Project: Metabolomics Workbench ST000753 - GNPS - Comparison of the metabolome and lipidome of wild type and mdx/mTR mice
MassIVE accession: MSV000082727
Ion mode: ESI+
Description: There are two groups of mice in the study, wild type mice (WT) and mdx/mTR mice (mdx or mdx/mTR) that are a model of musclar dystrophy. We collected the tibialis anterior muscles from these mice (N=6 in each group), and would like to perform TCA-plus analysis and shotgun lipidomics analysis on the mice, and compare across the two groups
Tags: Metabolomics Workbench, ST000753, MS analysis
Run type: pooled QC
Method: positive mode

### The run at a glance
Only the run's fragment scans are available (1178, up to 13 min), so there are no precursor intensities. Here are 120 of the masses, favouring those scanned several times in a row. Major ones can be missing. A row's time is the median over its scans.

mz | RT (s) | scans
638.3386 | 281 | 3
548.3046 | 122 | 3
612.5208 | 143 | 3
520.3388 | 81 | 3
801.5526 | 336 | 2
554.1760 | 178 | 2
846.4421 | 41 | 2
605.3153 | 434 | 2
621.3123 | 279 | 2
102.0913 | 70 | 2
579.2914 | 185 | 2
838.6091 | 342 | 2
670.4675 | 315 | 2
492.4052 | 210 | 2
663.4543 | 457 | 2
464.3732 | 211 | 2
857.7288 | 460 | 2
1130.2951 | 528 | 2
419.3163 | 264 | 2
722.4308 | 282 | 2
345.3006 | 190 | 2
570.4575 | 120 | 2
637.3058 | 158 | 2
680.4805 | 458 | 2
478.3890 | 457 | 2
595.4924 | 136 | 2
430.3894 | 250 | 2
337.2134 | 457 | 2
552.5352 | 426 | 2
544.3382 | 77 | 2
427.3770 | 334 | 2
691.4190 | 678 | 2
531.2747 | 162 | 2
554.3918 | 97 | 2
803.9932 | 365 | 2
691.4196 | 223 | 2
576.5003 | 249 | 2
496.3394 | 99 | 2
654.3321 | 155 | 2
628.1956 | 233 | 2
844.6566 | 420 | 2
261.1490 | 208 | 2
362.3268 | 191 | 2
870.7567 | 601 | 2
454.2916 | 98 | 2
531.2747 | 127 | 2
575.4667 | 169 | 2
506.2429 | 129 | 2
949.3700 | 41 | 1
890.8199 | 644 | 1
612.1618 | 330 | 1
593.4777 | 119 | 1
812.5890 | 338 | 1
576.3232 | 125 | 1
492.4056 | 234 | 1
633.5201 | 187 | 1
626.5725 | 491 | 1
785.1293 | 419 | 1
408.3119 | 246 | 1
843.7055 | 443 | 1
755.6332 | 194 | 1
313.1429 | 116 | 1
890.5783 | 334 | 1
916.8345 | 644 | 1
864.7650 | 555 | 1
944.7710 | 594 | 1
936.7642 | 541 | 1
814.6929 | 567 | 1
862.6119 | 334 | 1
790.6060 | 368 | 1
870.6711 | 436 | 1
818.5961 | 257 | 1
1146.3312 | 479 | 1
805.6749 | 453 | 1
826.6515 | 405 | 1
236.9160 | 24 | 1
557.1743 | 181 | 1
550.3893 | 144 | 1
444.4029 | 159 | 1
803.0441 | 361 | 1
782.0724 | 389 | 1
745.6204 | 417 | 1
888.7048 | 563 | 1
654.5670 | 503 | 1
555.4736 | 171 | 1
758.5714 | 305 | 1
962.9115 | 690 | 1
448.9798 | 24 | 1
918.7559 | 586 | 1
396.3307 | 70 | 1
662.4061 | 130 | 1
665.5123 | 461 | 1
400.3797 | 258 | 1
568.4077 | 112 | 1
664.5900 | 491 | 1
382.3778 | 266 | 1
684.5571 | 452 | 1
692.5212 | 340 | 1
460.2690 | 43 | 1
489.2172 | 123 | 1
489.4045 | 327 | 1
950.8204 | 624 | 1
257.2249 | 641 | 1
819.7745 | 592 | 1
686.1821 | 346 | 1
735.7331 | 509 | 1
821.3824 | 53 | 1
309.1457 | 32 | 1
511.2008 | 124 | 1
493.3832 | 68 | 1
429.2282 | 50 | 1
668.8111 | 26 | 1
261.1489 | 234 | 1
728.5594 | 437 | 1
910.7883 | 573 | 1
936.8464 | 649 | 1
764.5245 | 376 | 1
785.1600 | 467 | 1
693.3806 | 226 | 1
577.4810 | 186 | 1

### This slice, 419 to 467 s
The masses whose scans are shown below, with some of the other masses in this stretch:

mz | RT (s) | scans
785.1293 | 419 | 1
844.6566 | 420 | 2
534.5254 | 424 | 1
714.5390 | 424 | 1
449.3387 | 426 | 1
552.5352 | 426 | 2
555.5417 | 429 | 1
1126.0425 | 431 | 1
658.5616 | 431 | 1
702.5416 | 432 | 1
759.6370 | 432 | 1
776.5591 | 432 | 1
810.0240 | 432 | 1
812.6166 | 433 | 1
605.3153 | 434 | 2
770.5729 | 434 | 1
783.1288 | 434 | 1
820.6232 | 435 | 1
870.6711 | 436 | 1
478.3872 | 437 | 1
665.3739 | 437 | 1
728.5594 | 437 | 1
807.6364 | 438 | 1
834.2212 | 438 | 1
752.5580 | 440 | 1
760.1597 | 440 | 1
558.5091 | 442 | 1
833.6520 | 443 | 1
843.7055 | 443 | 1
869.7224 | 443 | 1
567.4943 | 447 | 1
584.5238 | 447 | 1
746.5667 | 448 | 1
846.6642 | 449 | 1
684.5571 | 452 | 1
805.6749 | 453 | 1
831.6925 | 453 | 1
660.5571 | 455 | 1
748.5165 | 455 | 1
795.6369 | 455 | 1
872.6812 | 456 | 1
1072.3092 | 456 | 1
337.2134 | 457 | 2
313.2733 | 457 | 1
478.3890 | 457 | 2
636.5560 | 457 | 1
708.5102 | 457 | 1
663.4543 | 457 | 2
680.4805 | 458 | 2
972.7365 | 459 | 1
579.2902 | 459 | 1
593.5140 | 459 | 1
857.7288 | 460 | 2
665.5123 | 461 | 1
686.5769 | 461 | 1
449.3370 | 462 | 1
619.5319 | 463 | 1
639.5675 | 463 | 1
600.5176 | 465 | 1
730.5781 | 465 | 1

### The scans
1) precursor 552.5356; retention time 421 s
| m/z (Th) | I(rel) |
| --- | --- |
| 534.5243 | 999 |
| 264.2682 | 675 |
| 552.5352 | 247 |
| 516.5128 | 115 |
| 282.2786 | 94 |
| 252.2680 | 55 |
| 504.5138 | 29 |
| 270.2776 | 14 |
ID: [M+H]+ of Cer 18:1;O2/17:0, C35H69NO3 (rule-based lipid annotation).
Peak assignments: 552.5352: precursor; 534.5243: C35H68NO2+ loss of H2O; 516.5128: C35H66NO+ loss of 2 H2O; 282.2786: C18H36NO+; 264.2682: C18H34N+; 252.2680: C17H34N+

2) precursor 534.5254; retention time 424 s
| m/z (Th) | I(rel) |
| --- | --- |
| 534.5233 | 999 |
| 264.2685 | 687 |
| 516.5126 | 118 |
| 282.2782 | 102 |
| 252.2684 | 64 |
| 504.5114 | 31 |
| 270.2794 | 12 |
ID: Appears at about the same time as scan 1, and the two masses fit one molecule, C35H69NO3, as [M+H]+ there and [M+H-H2O]+ here. That would make the ion C35H68NO2+.
Peak assignments: 534.5233: precursor; 516.5126: C35H66NO+ loss of H2O; 504.5114: C34H66NO+ loss of CH2O; 282.2782: C18H36NO+; 264.2685: C18H34N+; 252.2684: C17H34N+

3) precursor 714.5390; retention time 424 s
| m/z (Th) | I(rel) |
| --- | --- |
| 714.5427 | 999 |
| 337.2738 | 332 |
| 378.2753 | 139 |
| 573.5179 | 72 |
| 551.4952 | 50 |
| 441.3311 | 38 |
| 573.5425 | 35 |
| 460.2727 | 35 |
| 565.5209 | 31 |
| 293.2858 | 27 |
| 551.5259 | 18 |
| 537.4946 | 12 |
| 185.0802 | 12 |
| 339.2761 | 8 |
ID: Best ion formula, uncertain: C40H77NO7P+.
Peak assignments: 714.5427: precursor; 441.3311: C22H50O6P+; 378.2753: C19H41NO4P+; 337.2738: C21H37O3+

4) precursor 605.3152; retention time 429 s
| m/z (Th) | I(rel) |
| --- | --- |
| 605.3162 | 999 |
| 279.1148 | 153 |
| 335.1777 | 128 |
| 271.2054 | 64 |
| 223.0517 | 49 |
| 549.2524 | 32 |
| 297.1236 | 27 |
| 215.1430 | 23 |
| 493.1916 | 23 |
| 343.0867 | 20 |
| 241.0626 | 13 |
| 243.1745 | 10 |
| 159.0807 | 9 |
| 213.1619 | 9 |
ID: Level 2: Bis (2,4-di-tert-butylphenyl) pentaerythritol diphosphite | C33H50O6P2 | [M+H]+ | CC(C)(C)c1ccc(OP2OCC3(CO2)COP(Oc2ccc(C(C)(C)C)cc2C(C)(C)C)OC3)c(C(C)(C)C)c1 Stereochemistry is not determined.
Peak assignments: 605.3162: precursor; 335.1777: C19H28O3P+; 271.2054: C19H27O+; 243.1745: C17H23O+; 223.0517: C11H12O3P+; 215.1430: C15H19O+; 159.0807: C11H11O+

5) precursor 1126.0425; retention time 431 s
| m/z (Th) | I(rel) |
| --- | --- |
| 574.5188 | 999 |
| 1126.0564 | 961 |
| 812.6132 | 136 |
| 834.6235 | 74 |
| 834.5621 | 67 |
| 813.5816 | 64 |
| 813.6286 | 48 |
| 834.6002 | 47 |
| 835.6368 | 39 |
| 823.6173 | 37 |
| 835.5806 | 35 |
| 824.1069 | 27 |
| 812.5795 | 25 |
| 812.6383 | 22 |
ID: Elutes with scan 1, and the two masses fit one molecule, C35H69NO3, as [M+H]+ there and [2M+Na]+ here. So this ion is probably C70H138N2NaO6+.

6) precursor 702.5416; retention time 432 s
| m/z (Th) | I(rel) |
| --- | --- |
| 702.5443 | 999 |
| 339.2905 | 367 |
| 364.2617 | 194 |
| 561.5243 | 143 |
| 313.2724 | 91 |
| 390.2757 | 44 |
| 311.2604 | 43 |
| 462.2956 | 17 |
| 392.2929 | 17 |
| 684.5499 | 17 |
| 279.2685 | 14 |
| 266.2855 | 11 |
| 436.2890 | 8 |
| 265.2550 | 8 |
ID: Likely formula C39H76NO7P ([M+H]+, ion C39H77NO7P+). (p = 1.00). Likely class: Glycerophospholipids.
Peak assignments: 702.5443: precursor; 561.5243: C37H69O3+; 462.2956: C23H45NO6P+; 392.2929: C20H43NO4P+; 390.2757: C20H41NO4P+; 339.2905: C21H39O3+; 313.2724: C19H37O3+; 311.2604: C22H33N+•

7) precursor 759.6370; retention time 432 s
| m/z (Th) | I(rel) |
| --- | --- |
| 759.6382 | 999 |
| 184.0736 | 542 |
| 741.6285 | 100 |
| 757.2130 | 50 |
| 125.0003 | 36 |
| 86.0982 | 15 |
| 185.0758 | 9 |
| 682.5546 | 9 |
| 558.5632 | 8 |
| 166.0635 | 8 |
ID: Lipid: SM 38:1;O2 (C43H87N2O6P, [M+H]+). Only the total of carbons and double bonds is known.
Peak assignments: 759.6382: precursor; 741.6285: C43H86N2O5P+ loss of H2O; 184.0736: C5H15NO4P+; 125.0003: C2H6O4P+

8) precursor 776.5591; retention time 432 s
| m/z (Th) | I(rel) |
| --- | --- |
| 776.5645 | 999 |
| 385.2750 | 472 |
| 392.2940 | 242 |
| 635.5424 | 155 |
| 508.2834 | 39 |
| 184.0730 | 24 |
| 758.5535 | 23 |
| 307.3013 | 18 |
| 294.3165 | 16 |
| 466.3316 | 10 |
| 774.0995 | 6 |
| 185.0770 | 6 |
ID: Level 4: C45H79NO7P+.
Peak assignments: 776.5645: precursor; 635.5424: C43H71O3+; 508.2834: C27H43NO6P+; 385.2750: C25H37O3+; 184.0730: C5H15NO4P+

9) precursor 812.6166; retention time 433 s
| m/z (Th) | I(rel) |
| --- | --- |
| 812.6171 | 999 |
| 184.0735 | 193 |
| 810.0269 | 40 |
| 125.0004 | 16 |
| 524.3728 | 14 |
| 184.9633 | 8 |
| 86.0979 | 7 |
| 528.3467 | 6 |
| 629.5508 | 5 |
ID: Fragments are those of a phosphatidylcholine. Mass fits PC 38:3, C46H86NO8P, as [M+H]+. Sum composition; the individual chains are not resolved.
Peak assignments: 812.6171: precursor; 524.3728: C26H55NO7P+; 184.0735: C5H15NO4P+; 125.0004: C2H6O4P+

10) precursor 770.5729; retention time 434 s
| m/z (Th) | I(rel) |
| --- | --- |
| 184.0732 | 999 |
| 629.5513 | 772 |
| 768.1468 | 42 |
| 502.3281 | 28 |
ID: Best ion formula, uncertain: C43H81NO8P+. (p = 0.82). Likely class: Glycerophospholipids.
Peak assignments: 629.5513: C41H73O4+; 184.0732: C5H15NO4P+

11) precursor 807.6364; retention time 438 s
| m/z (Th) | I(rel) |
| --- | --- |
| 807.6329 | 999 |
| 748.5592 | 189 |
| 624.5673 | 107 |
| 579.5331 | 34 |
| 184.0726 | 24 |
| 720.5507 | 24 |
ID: [M+Na]+ of SM 40:2;O2, C45H89N2O6P. (p = 0.98).
Peak assignments: 807.6329: precursor; 748.5592: C42H80NNaO6P+ loss of C3H9N

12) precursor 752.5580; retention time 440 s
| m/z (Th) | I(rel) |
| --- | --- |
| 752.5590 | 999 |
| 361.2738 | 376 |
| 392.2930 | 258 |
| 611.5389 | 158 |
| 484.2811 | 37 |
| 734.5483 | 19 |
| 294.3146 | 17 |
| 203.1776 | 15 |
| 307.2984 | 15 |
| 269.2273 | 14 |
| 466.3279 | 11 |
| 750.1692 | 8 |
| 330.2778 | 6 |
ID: [M+H]+ of PE O-38:5, C43H78NO7P. (p = 0.99).
Peak assignments: 752.5590: precursor; 734.5483: C43H77NO6P+ loss of H2O; 611.5389: C41H71O3+; 484.2811: C25H43NO6P+; 361.2738: C23H37O3+; 307.2984: C21H39O+; 294.3146: C20H40N+

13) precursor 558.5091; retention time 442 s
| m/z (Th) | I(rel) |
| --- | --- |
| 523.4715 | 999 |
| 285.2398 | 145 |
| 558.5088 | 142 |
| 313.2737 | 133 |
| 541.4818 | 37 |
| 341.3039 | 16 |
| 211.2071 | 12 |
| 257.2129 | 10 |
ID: Best ion formula, uncertain: C33H68NO5+.
Peak assignments: 558.5088: precursor; 523.4715: C33H63O4+ loss of H2O + NH3; 313.2737: C19H37O3+

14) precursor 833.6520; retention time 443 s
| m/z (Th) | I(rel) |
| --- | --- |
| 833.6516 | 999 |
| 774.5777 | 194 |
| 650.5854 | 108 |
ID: [M+Na]+ of SM 42:3;O2, C47H91N2O6P. (p = 1.00).
Peak assignments: 833.6516: precursor; 774.5777: C44H82NNaO6P+ loss of C3H9N

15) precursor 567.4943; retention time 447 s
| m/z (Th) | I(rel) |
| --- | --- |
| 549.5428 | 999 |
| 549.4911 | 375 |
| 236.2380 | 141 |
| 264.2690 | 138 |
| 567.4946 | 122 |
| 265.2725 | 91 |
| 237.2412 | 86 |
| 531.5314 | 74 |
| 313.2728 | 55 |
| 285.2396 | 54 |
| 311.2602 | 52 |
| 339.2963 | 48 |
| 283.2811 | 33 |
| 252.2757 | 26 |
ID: Best ion formula, uncertain: C35H67O5+. A better scan would help confirm this. Much of the strong signal is not assigned to this ion.

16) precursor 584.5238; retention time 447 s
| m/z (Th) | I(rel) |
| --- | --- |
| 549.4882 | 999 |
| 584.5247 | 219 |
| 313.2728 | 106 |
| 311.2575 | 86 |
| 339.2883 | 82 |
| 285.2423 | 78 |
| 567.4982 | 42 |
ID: Likely formula C35H66O5 ([M+NH4]+, ion C35H70NO5+). (p = 1.00). Likely class: Glycerolipids.
Peak assignments: 584.5247: precursor; 567.4982: C35H67O5+ loss of NH3; 549.4882: C35H65O4+ loss of H2O + NH3; 339.2883: C21H39O3+; 313.2728: C19H37O3+; 311.2575: C19H35O3+; 285.2423: C17H33O3+

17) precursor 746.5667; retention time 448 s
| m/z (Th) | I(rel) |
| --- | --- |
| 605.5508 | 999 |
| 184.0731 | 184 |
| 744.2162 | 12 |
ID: Ion formula C41H81NO8P+; adduct and structure open. (p = 0.91). Likely class: Glycerophospholipids.
Peak assignments: 605.5508: C39H73O4+; 184.0731: C5H15NO4P+

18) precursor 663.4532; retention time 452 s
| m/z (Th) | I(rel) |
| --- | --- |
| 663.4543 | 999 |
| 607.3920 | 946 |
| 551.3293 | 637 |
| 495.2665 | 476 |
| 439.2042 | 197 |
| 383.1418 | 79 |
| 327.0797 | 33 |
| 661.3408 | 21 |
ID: [M+H]+ of Tris(2,4-di-tert-butylphenyl)phosphate (C42H63O4P); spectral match. CC(C)(C)c1ccc(OP(=O)(Oc2ccc(C(C)(C)C)cc2C(C)(C)C)Oc2ccc(C(C)(C)C)cc2C(C)(C)C)c(C(C)(C)C)c1 Stereochemistry is not determined.
Peak assignments: 663.4543: precursor; 607.3920: C38H56O4P+ loss of C4H8; 551.3293: C34H48O4P+; 495.2665: C30H40O4P+; 439.2042: C26H32O4P+; 383.1418: C22H24O4P+

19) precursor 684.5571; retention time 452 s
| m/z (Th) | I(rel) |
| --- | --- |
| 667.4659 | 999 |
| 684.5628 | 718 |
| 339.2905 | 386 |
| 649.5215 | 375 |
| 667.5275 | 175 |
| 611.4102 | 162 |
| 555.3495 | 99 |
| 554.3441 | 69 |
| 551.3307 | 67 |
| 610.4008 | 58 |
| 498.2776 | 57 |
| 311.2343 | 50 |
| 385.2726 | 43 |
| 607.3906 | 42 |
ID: diacylglycerol; DG 18:1_22:6; C43H70O5; [M+NH4]+. Chain lengths come from the fragments; sn-positions and double-bond positions are open.
Peak assignments: 684.5628: precursor; 667.5275: C43H71O5+ loss of NH3; 649.5215: C43H69O4+ loss of H2O + NH3; 385.2726: C25H37O3+; 339.2905: C21H39O3+

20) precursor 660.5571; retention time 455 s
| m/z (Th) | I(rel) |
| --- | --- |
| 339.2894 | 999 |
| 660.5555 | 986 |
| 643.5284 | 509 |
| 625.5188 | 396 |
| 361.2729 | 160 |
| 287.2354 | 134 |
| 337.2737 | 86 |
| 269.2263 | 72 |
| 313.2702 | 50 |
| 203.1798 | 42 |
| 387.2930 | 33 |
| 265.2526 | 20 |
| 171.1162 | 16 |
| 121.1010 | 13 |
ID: Fragments are those of a diacylglycerol. Mass fits DG 18:1_20:4, C41H70O5, as [M+NH4]+. Double-bond positions are not determined.
Peak assignments: 660.5555: precursor; 643.5284: C41H71O5+ loss of NH3; 625.5188: C41H69O4+ loss of H2O + NH3; 361.2729: C23H37O3+; 339.2894: C21H39O3+; 337.2737: C21H37O3+; 287.2354: C20H31O+; 269.2263: C20H29+; 203.1798: C15H23+

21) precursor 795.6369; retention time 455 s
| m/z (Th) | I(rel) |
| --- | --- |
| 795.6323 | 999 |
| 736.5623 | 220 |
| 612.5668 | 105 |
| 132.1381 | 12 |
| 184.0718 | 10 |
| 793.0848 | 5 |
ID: Likely formula C44H89N2O6P ([M+Na]+, ion C44H89N2NaO6P+). (p = 0.95). Likely class: Sphingolipids.
Peak assignments: 795.6323: precursor; 736.5623: C41H80NNaO6P+ loss of C3H9N; 132.1381: C7H18NO+

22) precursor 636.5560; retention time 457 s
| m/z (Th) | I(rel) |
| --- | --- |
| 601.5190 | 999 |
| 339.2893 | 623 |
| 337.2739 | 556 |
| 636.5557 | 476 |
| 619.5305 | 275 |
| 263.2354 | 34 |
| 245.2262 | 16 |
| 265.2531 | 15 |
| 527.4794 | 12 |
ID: The fragments point to diacylglycerol: DG 18:1_18:2, C39H70O5, [M+NH4]+. Double-bond positions are not determined.
Peak assignments: 636.5557: precursor; 619.5305: C39H71O5+ loss of NH3; 601.5190: C39H69O4+ loss of H2O + NH3; 339.2893: C21H39O3+; 337.2739: C21H37O3+

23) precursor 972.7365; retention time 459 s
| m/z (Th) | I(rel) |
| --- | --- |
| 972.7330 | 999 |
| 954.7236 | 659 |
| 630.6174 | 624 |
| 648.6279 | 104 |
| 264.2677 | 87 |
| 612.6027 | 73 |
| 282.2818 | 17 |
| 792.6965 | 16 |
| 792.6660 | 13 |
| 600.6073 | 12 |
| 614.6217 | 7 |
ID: C54H101NO13, seen as [M+H]+: Hex2Cer 18:1;O2/24:1. Double-bond positions are not determined. Belongs to dihexosylceramide.
Peak assignments: 972.7330: precursor; 954.7236: C54H100NO12+ loss of H2O; 630.6174: C42H80NO2+; 600.6073: C41H78NO+; 264.2677: C18H34N+

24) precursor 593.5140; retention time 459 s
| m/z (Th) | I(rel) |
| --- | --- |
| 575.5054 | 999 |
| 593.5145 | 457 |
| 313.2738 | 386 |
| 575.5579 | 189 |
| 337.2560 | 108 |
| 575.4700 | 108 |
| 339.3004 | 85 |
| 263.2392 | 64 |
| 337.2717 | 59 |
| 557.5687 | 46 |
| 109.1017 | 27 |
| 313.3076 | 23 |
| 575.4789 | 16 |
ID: Likely formula C37H68O5 ([M+H]+, ion C37H69O5+). (p = 0.96). Likely class: Glycerolipids.
Peak assignments: 593.5145: precursor; 575.5054: C37H67O4+ loss of H2O; 337.2717: C21H37O3+; 313.2738: C19H37O3+

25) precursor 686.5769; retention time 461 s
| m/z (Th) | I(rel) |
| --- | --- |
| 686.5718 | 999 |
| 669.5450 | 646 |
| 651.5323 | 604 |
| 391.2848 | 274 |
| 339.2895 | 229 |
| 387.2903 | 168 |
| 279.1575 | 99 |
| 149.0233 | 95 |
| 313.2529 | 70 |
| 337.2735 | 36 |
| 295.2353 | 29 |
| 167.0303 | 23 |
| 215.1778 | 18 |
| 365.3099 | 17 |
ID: Tentative formulas, best first: C43H76NO5+ 0.24. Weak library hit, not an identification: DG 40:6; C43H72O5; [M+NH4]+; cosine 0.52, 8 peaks.

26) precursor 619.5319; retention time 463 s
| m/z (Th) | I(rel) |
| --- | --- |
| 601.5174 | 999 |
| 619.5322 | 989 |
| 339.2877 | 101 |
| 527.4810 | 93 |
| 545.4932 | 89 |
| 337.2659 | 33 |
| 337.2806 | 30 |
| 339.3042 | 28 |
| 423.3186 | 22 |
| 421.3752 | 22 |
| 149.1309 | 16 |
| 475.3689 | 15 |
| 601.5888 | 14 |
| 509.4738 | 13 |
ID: Likely formula C39H70O5 ([M+H]+, ion C39H71O5+). (p = 0.97). Likely class: Glycerolipids.
Peak assignments: 619.5322: precursor; 601.5174: C39H69O4+ loss of H2O; 545.4932: C36H65O3+ loss of C3H6O2; 527.4810: C36H63O2+ loss of C3H8O3; 339.2877: C21H39O3+

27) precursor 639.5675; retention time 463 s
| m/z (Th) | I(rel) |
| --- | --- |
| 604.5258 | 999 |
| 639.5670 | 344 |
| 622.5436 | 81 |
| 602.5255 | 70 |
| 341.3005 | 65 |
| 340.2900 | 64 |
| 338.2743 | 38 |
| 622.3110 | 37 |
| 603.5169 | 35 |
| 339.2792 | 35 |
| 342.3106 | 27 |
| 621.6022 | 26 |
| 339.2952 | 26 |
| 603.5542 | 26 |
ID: Best ion formula, uncertain: C38H75N2O5+. This ion alone may not settle the call. (p = 0.86).
Peak assignments: 639.5670: precursor; 622.5436: C38H72NO5+ loss of NH3; 604.5258: C38H70NO4+ loss of H2O + NH3

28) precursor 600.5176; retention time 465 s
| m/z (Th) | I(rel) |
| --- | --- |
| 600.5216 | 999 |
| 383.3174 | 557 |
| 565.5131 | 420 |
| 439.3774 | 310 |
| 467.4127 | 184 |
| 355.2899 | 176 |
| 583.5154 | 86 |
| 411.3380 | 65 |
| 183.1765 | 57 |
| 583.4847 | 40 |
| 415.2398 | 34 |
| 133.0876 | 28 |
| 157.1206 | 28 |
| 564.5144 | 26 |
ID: Ion formula C35H70NO6+; adduct and structure open. (p = 1.00). Likely class: Glycerolipids.
Peak assignments: 600.5216: precursor; 467.4127: C32H53NO+•; 439.3774: C27H51O4+; 383.3174: C23H43O4+

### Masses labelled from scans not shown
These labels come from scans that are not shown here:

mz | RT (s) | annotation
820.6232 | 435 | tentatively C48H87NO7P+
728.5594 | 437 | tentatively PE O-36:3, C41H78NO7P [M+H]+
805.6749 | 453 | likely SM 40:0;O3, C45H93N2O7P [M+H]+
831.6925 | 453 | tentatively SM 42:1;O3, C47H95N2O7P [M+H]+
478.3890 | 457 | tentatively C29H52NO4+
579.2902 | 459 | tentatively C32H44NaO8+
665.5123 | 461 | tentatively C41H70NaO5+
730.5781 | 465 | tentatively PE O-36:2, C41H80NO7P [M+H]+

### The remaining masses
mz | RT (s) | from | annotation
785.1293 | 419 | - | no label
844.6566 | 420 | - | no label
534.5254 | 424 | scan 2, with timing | probably [M+H-H2O]+ of the molecule that gives 552.5352 (Cer 18:1;O2/17:0)
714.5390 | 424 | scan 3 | tentatively C40H77NO7P+
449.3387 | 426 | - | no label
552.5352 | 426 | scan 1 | Cer 18:1;O2/17:0, C35H69NO3 [M+H]+
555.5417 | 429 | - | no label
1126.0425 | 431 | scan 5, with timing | probably [2M+Na]+ of the molecule that gives 552.5352 (Cer 18:1;O2/17:0)
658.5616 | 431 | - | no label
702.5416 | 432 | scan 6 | probably C39H76NO7P [M+H]+
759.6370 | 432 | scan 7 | SM 38:1;O2, C43H87N2O6P [M+H]+
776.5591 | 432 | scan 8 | C45H79NO7P+
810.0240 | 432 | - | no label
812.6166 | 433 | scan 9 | PC 38:3, C46H86NO8P [M+H]+
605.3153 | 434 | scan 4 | putatively Bis (2,4-di-tert-butylphenyl) pentaerythritol diphosphite, C33H50O6P2 [M+H]+, usually a lab contaminant
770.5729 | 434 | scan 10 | tentatively C43H81NO8P+
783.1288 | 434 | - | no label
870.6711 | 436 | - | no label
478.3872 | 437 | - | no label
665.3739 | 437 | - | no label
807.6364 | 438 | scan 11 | SM 40:2;O2, C45H89N2O6P [M+Na]+
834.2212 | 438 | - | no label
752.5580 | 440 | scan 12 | PE O-38:5, C43H78NO7P [M+H]+
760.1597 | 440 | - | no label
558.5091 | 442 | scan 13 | tentatively C33H68NO5+
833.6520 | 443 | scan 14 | SM 42:3;O2, C47H91N2O6P [M+Na]+
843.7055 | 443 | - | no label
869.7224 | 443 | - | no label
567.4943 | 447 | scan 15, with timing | probably [M+H]+ of the molecule that gives 584.5238 (C35H66O5)
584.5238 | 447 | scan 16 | probably C35H66O5 [M+NH4]+
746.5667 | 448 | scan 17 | C41H81NO8P+
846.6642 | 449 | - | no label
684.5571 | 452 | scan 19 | DG 18:1_22:6, C43H70O5 [M+NH4]+
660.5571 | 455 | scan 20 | DG 18:1_20:4, C41H70O5 [M+NH4]+
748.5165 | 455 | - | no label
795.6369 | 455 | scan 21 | probably C44H89N2O6P [M+Na]+
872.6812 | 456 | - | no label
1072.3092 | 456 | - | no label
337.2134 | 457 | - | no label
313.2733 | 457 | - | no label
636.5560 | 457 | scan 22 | DG 18:1_18:2, C39H70O5 [M+NH4]+
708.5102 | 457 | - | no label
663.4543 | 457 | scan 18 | putatively Tris(2,4-di-tert-butylphenyl)phosphate, C42H63O4P [M+H]+, usually a lab contaminant
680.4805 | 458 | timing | probably [M+NH4]+ of the molecule that gives 663.4543 (putatively Tris(2,4-di-tert-butylphenyl)phosphate), usually a lab contaminant
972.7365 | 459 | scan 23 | putatively Hex2Cer 18:1;O2/24:1, C54H101NO13 [M+H]+
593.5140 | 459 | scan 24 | probably C37H68O5 [M+H]+
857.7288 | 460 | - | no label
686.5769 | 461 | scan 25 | no label
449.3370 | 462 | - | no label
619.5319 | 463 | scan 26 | probably C39H70O5 [M+H]+
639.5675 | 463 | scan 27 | tentatively C38H75N2O5+
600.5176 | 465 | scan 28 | C35H70NO6+

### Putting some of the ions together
- At 426 s, 3 masses probably come from one molecule, Cer 18:1;O2/17:0 (C35H69NO3): 552.5352 [M+H]+, 534.5254 [M+H-H2O]+ and 1126.0425 [2M+Na]+.
- At 447 s, 2 masses probably come from one molecule, C35H66O5: 584.5238 [M+NH4]+ and 567.4943 [M+H]+.
- At 457 s, 2 masses probably come from one molecule, putatively Tris(2,4-di-tert-butylphenyl)phosphate (C42H63O4P), usually a lab contaminant: 663.4543 [M+H]+ and 680.4805 [M+NH4]+.